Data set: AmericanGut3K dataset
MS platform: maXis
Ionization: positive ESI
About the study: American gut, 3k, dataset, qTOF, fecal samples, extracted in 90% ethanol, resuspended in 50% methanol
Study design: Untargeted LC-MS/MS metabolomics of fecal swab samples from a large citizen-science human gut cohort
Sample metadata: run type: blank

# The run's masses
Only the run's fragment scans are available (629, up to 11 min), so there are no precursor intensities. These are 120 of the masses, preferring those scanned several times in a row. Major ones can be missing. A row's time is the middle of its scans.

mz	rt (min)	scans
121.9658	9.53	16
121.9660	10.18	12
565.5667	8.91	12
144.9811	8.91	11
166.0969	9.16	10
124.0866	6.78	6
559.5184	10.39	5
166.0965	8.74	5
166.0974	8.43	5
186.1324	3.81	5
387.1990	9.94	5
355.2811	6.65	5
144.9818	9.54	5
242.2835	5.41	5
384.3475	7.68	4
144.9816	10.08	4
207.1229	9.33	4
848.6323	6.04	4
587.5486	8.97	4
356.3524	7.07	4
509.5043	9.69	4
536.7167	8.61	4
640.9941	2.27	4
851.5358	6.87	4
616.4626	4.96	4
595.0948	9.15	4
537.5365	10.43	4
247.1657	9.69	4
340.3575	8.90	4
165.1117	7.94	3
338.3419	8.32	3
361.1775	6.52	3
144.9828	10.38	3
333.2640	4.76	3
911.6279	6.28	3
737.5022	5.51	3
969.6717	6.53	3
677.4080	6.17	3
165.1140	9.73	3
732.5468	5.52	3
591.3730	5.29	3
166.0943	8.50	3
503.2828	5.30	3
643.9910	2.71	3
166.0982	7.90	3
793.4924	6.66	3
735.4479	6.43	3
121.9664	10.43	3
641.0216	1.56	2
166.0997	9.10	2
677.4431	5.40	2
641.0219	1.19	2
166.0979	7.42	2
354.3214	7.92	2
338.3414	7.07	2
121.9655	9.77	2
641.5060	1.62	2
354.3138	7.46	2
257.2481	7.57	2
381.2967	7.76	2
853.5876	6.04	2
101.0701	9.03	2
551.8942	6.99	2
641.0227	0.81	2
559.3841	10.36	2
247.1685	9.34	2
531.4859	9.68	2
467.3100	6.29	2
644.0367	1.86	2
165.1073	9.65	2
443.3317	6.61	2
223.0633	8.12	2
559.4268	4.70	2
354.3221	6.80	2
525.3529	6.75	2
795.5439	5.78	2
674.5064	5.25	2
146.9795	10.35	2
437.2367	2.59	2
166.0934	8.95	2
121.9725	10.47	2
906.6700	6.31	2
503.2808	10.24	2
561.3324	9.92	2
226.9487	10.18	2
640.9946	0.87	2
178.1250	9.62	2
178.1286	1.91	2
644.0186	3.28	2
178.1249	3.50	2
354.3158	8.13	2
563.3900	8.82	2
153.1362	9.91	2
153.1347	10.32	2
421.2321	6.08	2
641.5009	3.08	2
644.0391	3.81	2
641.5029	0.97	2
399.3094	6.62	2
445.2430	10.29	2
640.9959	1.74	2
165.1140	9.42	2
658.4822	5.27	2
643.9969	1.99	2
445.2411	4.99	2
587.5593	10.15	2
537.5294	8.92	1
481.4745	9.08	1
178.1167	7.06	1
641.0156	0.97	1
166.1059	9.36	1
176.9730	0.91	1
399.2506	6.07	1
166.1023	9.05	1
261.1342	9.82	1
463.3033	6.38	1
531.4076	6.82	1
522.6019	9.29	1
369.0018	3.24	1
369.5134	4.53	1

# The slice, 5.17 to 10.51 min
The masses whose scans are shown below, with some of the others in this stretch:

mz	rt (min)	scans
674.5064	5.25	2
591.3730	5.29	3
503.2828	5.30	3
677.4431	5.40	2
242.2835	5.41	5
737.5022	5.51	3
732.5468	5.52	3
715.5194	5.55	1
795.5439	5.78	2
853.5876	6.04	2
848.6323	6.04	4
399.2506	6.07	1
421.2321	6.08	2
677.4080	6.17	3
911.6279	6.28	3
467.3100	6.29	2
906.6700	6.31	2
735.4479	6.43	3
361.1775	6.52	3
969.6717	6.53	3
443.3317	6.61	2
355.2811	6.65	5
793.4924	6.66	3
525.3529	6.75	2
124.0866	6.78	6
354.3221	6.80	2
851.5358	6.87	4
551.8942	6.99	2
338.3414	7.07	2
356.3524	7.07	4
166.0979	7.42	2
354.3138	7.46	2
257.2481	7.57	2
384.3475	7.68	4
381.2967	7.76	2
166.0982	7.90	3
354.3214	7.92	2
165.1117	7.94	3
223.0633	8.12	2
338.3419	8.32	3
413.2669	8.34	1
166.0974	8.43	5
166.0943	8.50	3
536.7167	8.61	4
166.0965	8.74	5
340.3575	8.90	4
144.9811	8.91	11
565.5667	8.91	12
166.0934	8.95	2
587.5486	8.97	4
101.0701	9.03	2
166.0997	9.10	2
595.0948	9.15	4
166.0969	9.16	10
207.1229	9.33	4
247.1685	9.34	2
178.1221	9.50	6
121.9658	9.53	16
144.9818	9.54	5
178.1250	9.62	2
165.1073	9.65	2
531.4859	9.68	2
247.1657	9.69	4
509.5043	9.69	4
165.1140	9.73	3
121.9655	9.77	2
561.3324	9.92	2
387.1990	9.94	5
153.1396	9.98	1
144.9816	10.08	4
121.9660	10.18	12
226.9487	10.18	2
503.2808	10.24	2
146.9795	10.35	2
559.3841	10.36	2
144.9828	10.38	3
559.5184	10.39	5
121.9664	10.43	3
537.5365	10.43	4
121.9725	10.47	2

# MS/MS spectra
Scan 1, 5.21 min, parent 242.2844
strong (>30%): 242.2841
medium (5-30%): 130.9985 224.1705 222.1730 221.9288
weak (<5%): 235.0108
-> Ion formula C16H36N+; adduct and structure open.

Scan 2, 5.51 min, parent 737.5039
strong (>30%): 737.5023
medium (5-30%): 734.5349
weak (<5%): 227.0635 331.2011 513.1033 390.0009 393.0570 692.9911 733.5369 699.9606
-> Best ion formula, uncertain: C36H74NaO13+. Another ion of the same compound would help confirm this.

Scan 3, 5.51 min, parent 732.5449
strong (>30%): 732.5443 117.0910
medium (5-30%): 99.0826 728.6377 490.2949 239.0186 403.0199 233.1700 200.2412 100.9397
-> Best ion formula, uncertain: C36H78NO13+. This scan alone may not settle the call.

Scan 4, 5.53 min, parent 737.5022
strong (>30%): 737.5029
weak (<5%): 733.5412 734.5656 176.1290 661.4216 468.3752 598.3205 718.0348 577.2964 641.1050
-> Ion formula C36H74NaO13+; adduct and structure open. Another ion of the same compound would help confirm this.

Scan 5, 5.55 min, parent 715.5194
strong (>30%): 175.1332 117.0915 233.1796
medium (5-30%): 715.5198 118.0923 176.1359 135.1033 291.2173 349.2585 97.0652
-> [M+H]+ of C36H74O13; a weak lead is PPG (12), CC(O)COC(C)COC(C)COC(C)COC(C)COC(C)COC(C)COC(C)COC(C)COC(C)COC(C)COC(C)CO or something close to it. Likely class: Organooxygen compounds.
Chance of each structure for C36H74O13 [M+H]+:
PPG (12), CC(O)COC(C)COC(C)COC(C)COC(C)COC(C)COC(C)COC(C)COC(C)COC(C)COC(C)COC(C)CO: 43%
something else: 57%
Peak assignments:
97.0652: C6H9O+
117.0915: C6H13O2+
175.1332: C9H19O3+
291.2173: C15H31O5+
349.2585: C18H37O6+
715.5198: C36H75O13+ (precursor)

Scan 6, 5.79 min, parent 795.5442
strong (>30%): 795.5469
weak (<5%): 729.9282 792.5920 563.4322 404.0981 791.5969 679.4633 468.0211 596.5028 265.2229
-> Best ion formula, uncertain: C39H80NaO14+. Another ion of the same compound would help confirm this.

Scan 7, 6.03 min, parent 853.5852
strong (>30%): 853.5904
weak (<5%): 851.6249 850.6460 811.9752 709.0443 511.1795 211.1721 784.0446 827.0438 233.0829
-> Best ion formula, uncertain: C42H86NaO15+. Another ion of the same compound would help confirm this.

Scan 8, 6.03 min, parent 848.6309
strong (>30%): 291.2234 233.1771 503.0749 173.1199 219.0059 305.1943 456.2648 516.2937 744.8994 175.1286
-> Best ion formula, uncertain: C42H90NO15+. This scan alone may not settle the call.

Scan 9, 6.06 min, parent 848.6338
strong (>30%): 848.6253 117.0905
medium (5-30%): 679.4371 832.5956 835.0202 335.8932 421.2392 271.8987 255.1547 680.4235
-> Ion formula C42H90NO15+; adduct and structure open. This scan alone may not settle the call.

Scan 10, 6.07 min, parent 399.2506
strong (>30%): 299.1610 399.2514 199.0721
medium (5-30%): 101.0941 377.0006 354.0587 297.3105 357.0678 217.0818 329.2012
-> [M+H]+ of C18H39O7P; a weak lead is Tri(butoxyethyl)phosphate, CCCCOCCOP(=O)(OCCOCCCC)OCCOCCCC or something close to it. Likely class: Organic phosphoric acids and derivatives.
Chance of each structure for C18H39O7P [M+H]+:
Tri(butoxyethyl)phosphate, CCCCOCCOP(=O)(OCCOCCCC)OCCOCCCC: 60%
tris[1-(2-methylpropoxy)ethyl] phosphate, CC(C)COC(C)OP(=O)(OC(C)OCC(C)C)OC(C)OCC(C)C: 11%
something else: 29%
Peak assignments:
199.0721: C6H16O5P+
217.0818: C6H18O6P+
299.1610: C12H28O6P+
399.2514: C18H40O7P+ (precursor)

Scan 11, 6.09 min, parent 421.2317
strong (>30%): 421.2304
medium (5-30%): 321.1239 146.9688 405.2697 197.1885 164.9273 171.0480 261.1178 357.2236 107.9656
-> Appears at about the same time as scan 10, and the two masses fit one molecule, C18H39O7P, as [M+H]+ there and [M+Na]+ here. The ion is then C18H39NaO7P+.

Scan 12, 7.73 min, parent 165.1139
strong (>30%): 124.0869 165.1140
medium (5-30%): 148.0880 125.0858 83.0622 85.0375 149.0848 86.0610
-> Best ion formula, uncertain: C8H13N4+. This scan alone may not settle the call.
Peak assignments:
124.0869: C6H10N3+
165.1140: C8H13N4+ (precursor)

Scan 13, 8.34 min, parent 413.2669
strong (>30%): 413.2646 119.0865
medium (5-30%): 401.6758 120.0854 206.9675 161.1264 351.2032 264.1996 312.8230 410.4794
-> Best ion formula, uncertain: C24H38NaO4+. This scan alone may not settle the call.

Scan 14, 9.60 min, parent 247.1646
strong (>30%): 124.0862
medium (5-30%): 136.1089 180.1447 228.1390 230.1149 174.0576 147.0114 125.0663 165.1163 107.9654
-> Ion formula C11H23N2O4+; adduct and structure open. This scan alone may not settle the call. Some main peaks are unassigned, so the spectrum may be mixed.

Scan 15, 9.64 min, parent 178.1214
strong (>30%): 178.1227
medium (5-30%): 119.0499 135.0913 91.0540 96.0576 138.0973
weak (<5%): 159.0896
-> Best ion formula, uncertain: C11H16NO+. This scan alone may not settle the call.
Peak assignments:
91.0540: C7H7+
119.0499: C8H7O+
178.1227: C11H16NO+ (precursor)

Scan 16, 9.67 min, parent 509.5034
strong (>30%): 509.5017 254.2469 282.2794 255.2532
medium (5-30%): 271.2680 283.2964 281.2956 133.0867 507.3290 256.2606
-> Best ion formula, uncertain: C32H65N2O2+. This scan alone may not settle the call.
Chance of each structure for C32H64N2O2 [M+H]+:
N-[2-(tetradecanoylamino)ethyl]hexadecanamide, CCCCCCCCCCCCCCCC(=O)NCCNC(=O)CCCCCCCCCCCCC: 9%
N-[4-(tetradecanoylamino)butyl]tetradecanamide, CCCCCCCCCCCCCC(=O)NCCCCNC(=O)CCCCCCCCCCCCC: 3%
something else: 88%
Peak assignments:
254.2469: C16H32NO+
281.2956: C18H37N2+
282.2794: C18H36NO+
509.5017: C32H65N2O2+ (precursor)

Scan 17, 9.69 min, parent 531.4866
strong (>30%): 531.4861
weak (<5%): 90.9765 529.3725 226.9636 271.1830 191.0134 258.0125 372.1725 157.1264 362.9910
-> Ion formula C32H64N2NaO2+; adduct and structure open. Another ion of the same compound would help confirm this.

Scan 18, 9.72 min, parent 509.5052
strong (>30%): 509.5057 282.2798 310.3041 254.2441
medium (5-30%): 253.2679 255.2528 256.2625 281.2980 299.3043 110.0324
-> Best ion formula, uncertain: C32H65N2O2+. This scan alone may not settle the call.

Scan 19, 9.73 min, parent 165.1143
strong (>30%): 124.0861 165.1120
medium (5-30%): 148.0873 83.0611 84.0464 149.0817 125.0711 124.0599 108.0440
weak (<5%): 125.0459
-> Best ion formula, uncertain: C8H13N4+. This scan alone may not settle the call.
Peak assignments:
83.0611: C4H7N2+
124.0861: C6H10N3+
148.0873: C8H10N3+
149.0817: C7H9N4+
165.1120: C8H13N4+ (precursor)

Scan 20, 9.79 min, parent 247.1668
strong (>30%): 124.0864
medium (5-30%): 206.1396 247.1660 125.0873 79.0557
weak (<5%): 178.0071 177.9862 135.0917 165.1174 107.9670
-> Best ion formula, uncertain: C12H19N6+. This scan alone may not settle the call.
Peak assignments:
124.0864: C6H10N3+
135.0917: C8H11N2+
206.1396: C10H16N5+
247.1660: C12H19N6+ (precursor)

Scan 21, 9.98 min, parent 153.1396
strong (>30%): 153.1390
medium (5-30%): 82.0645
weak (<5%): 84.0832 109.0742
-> Best ion formula, uncertain: C9H17N2+. This scan alone may not settle the call.

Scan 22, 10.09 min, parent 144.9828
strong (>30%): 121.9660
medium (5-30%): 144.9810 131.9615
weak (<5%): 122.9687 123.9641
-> Likely inorganic or metal-containing ion.

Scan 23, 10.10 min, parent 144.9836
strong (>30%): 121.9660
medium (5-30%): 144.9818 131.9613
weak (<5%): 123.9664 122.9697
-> Best ion formula, uncertain: C5H2N2NaS+. This scan alone may not settle the call. Some main peaks are unassigned, so the spectrum may be mixed.

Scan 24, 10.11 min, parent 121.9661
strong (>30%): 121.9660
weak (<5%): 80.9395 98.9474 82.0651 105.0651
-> Likely inorganic or metal-containing ion. This scan alone may not settle the call.

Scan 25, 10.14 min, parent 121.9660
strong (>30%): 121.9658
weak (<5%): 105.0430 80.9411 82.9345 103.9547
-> Likely inorganic or metal-containing ion. This scan alone may not settle the call.

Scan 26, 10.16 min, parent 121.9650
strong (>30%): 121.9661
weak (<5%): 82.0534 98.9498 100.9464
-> Likely inorganic or metal-containing ion. This scan alone may not settle the call.

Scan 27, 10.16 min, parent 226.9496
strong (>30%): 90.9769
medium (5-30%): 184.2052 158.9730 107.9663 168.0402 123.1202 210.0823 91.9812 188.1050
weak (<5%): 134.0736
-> Likely salt cluster ion. This scan alone may not settle the call.

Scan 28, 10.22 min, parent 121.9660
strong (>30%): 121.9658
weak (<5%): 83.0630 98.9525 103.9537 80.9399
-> Likely inorganic or metal-containing ion. This scan alone may not settle the call.

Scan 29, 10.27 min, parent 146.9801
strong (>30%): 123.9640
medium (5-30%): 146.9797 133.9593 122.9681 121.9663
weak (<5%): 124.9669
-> Likely inorganic or metal-containing ion.

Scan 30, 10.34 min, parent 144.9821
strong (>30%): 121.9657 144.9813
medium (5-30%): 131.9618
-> Likely inorganic or metal-containing ion.

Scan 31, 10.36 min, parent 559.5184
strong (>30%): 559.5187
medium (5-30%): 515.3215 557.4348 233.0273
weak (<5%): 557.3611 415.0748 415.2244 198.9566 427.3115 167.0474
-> Best ion formula, uncertain: C34H68N2NaO2+. Another ion of the same compound would help confirm this.

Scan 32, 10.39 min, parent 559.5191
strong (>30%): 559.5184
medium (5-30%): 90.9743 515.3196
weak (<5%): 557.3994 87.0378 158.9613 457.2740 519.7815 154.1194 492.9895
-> Best ion formula, uncertain: C34H68N2NaO2+. Another ion of the same compound would help confirm this.

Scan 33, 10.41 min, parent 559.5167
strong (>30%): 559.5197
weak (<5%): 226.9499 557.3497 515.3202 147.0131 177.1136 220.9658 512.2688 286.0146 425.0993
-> Best ion formula, uncertain: C34H68N2NaO2+. Another ion of the same compound would help confirm this.

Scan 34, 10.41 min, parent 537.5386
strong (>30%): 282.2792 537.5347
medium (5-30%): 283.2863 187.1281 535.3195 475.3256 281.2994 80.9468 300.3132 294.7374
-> [M+H]+ of C34H68N2O2; a weak lead is N-[2-(hexadecanoylamino)ethyl]hexadecanamide, CCCCCCCCCCCCCCCC(=O)NCCNC(=O)CCCCCCCCCCCCCCC or something close to it. Likely class: Fatty Acyls. This scan alone may not settle the call.
Peak assignments:
282.2792: C18H36NO+
537.5347: C34H69N2O2+ (precursor)

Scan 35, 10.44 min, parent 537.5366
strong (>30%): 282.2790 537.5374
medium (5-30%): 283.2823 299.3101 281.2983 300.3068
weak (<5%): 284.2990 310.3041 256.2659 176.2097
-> C34H69N2O2+; most likely C34H68N2O2 as [M+H]+. No structure assigned. This scan alone may not settle the call.
Chance of each structure for C34H68N2O2 [M+H]+:
N-[2-(hexadecanoylamino)ethyl]hexadecanamide, CCCCCCCCCCCCCCCC(=O)NCCNC(=O)CCCCCCCCCCCCCCC: 45%
something else: 55%
Peak assignments:
282.2790: C18H36NO+
537.5374: C34H69N2O2+ (precursor)

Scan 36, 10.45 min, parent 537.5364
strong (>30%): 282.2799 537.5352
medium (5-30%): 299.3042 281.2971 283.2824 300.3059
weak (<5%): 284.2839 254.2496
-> C34H69N2O2+; most likely C34H68N2O2 as [M+H]+. No structure assigned. This scan alone may not settle the call.
Chance of each structure for C34H68N2O2 [M+H]+:
N-[2-(hexadecanoylamino)ethyl]hexadecanamide, CCCCCCCCCCCCCCCC(=O)NCCNC(=O)CCCCCCCCCCCCCCC: 45%
something else: 55%
Peak assignments:
282.2799: C18H36NO+
299.3042: C18H39N2O+
537.5352: C34H69N2O2+ (precursor)

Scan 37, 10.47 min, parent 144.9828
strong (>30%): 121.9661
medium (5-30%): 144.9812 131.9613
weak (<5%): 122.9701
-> Likely inorganic or metal-containing ion.

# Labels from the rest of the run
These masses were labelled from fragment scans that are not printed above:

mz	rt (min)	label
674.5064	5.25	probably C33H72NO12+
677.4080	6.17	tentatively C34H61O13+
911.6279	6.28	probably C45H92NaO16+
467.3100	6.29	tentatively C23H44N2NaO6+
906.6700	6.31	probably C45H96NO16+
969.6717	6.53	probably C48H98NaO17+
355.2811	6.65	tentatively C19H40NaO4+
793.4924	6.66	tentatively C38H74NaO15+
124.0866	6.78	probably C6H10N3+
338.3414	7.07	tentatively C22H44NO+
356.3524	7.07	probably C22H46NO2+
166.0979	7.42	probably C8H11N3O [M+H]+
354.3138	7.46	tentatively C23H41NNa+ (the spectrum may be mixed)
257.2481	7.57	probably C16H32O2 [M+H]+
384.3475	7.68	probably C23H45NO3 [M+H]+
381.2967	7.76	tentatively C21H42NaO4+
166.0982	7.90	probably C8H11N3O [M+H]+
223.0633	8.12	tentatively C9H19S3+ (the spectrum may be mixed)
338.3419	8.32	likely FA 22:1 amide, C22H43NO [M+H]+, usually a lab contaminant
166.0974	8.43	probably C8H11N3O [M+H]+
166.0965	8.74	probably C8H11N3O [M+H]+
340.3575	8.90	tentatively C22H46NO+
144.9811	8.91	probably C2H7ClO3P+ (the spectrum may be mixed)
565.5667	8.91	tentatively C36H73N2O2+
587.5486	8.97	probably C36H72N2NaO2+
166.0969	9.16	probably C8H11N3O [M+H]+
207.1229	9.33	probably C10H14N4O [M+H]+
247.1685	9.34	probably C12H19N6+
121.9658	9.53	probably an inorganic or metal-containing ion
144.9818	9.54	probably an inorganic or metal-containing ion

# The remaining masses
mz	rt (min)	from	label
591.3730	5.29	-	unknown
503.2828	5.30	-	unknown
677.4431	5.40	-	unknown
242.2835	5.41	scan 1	probably C16H36N+
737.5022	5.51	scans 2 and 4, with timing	probably [M+Na]+ of the molecule that gives 715.5194 (tentatively PPG (12) or an isomer), usually a lab contaminant
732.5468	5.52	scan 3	tentatively C36H78NO13+
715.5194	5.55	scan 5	tentatively PPG (12) or an isomer, C36H74O13 [M+H]+, usually a lab contaminant
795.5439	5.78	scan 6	tentatively C39H80NaO14+
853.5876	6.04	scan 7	tentatively C42H86NaO15+
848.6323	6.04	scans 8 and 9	tentatively C42H90NO15+
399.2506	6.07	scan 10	tentatively Tri(butoxyethyl)phosphate or an isomer, C18H39O7P [M+H]+, usually a lab contaminant
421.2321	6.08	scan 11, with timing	probably [M+Na]+ of the molecule that gives 399.2506 (tentatively Tri(butoxyethyl)phosphate or an isomer), usually a lab contaminant
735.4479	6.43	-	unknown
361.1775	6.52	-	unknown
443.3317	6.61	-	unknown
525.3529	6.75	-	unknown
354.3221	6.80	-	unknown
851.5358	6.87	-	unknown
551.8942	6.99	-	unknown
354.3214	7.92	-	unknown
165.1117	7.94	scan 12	tentatively C8H13N4+
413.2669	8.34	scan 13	tentatively C24H38NaO4+
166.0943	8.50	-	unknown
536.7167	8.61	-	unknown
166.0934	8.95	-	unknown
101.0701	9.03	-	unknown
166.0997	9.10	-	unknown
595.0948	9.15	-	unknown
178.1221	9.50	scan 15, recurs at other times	tentatively C11H16NO+ (perhaps background, or a peak's tail)
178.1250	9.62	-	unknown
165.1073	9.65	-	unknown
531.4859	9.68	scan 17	probably C32H64N2NaO2+
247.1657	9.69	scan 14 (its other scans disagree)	probably C11H23N2O4+ (the spectrum may be mixed)
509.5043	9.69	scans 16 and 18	tentatively C32H65N2O2+
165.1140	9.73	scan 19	tentatively C8H13N4+
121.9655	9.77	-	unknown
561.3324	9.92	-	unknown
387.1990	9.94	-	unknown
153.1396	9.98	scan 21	tentatively C9H17N2+
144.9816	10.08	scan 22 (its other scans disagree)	probably an inorganic or metal-containing ion
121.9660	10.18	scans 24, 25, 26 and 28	probably an inorganic or metal-containing ion
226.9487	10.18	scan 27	probably a salt cluster ion
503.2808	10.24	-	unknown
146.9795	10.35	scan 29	probably an inorganic or metal-containing ion
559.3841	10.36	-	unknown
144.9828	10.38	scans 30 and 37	probably an inorganic or metal-containing ion
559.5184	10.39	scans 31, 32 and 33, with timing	probably [M+Na]+ of the molecule that gives 537.5365 (tentatively N-[2-(hexadecanoylamino)ethyl]hexadecanamide or an isomer), usually a lab contaminant
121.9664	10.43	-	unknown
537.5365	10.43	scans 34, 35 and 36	tentatively N-[2-(hexadecanoylamino)ethyl]hexadecanamide or an isomer, C34H68N2O2 [M+H]+, usually a lab contaminant
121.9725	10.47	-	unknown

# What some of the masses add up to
- At 5.55 min, 2 masses probably come from one molecule, tentatively PPG (12) or an isomer (C36H74O13), usually a lab contaminant: 715.5194 [M+H]+ and 737.5022 [M+Na]+.
- At 6.07 min, 2 masses probably come from one molecule, tentatively Tri(butoxyethyl)phosphate or an isomer (C18H39O7P), usually a lab contaminant: 399.2506 [M+H]+ and 421.2321 [M+Na]+.
- At 10.43 min, 2 masses probably come from one molecule, tentatively N-[2-(hexadecanoylamino)ethyl]hexadecanamide or an isomer (C34H68N2O2), usually a lab contaminant: 537.5365 [M+H]+ and 559.5184 [M+Na]+.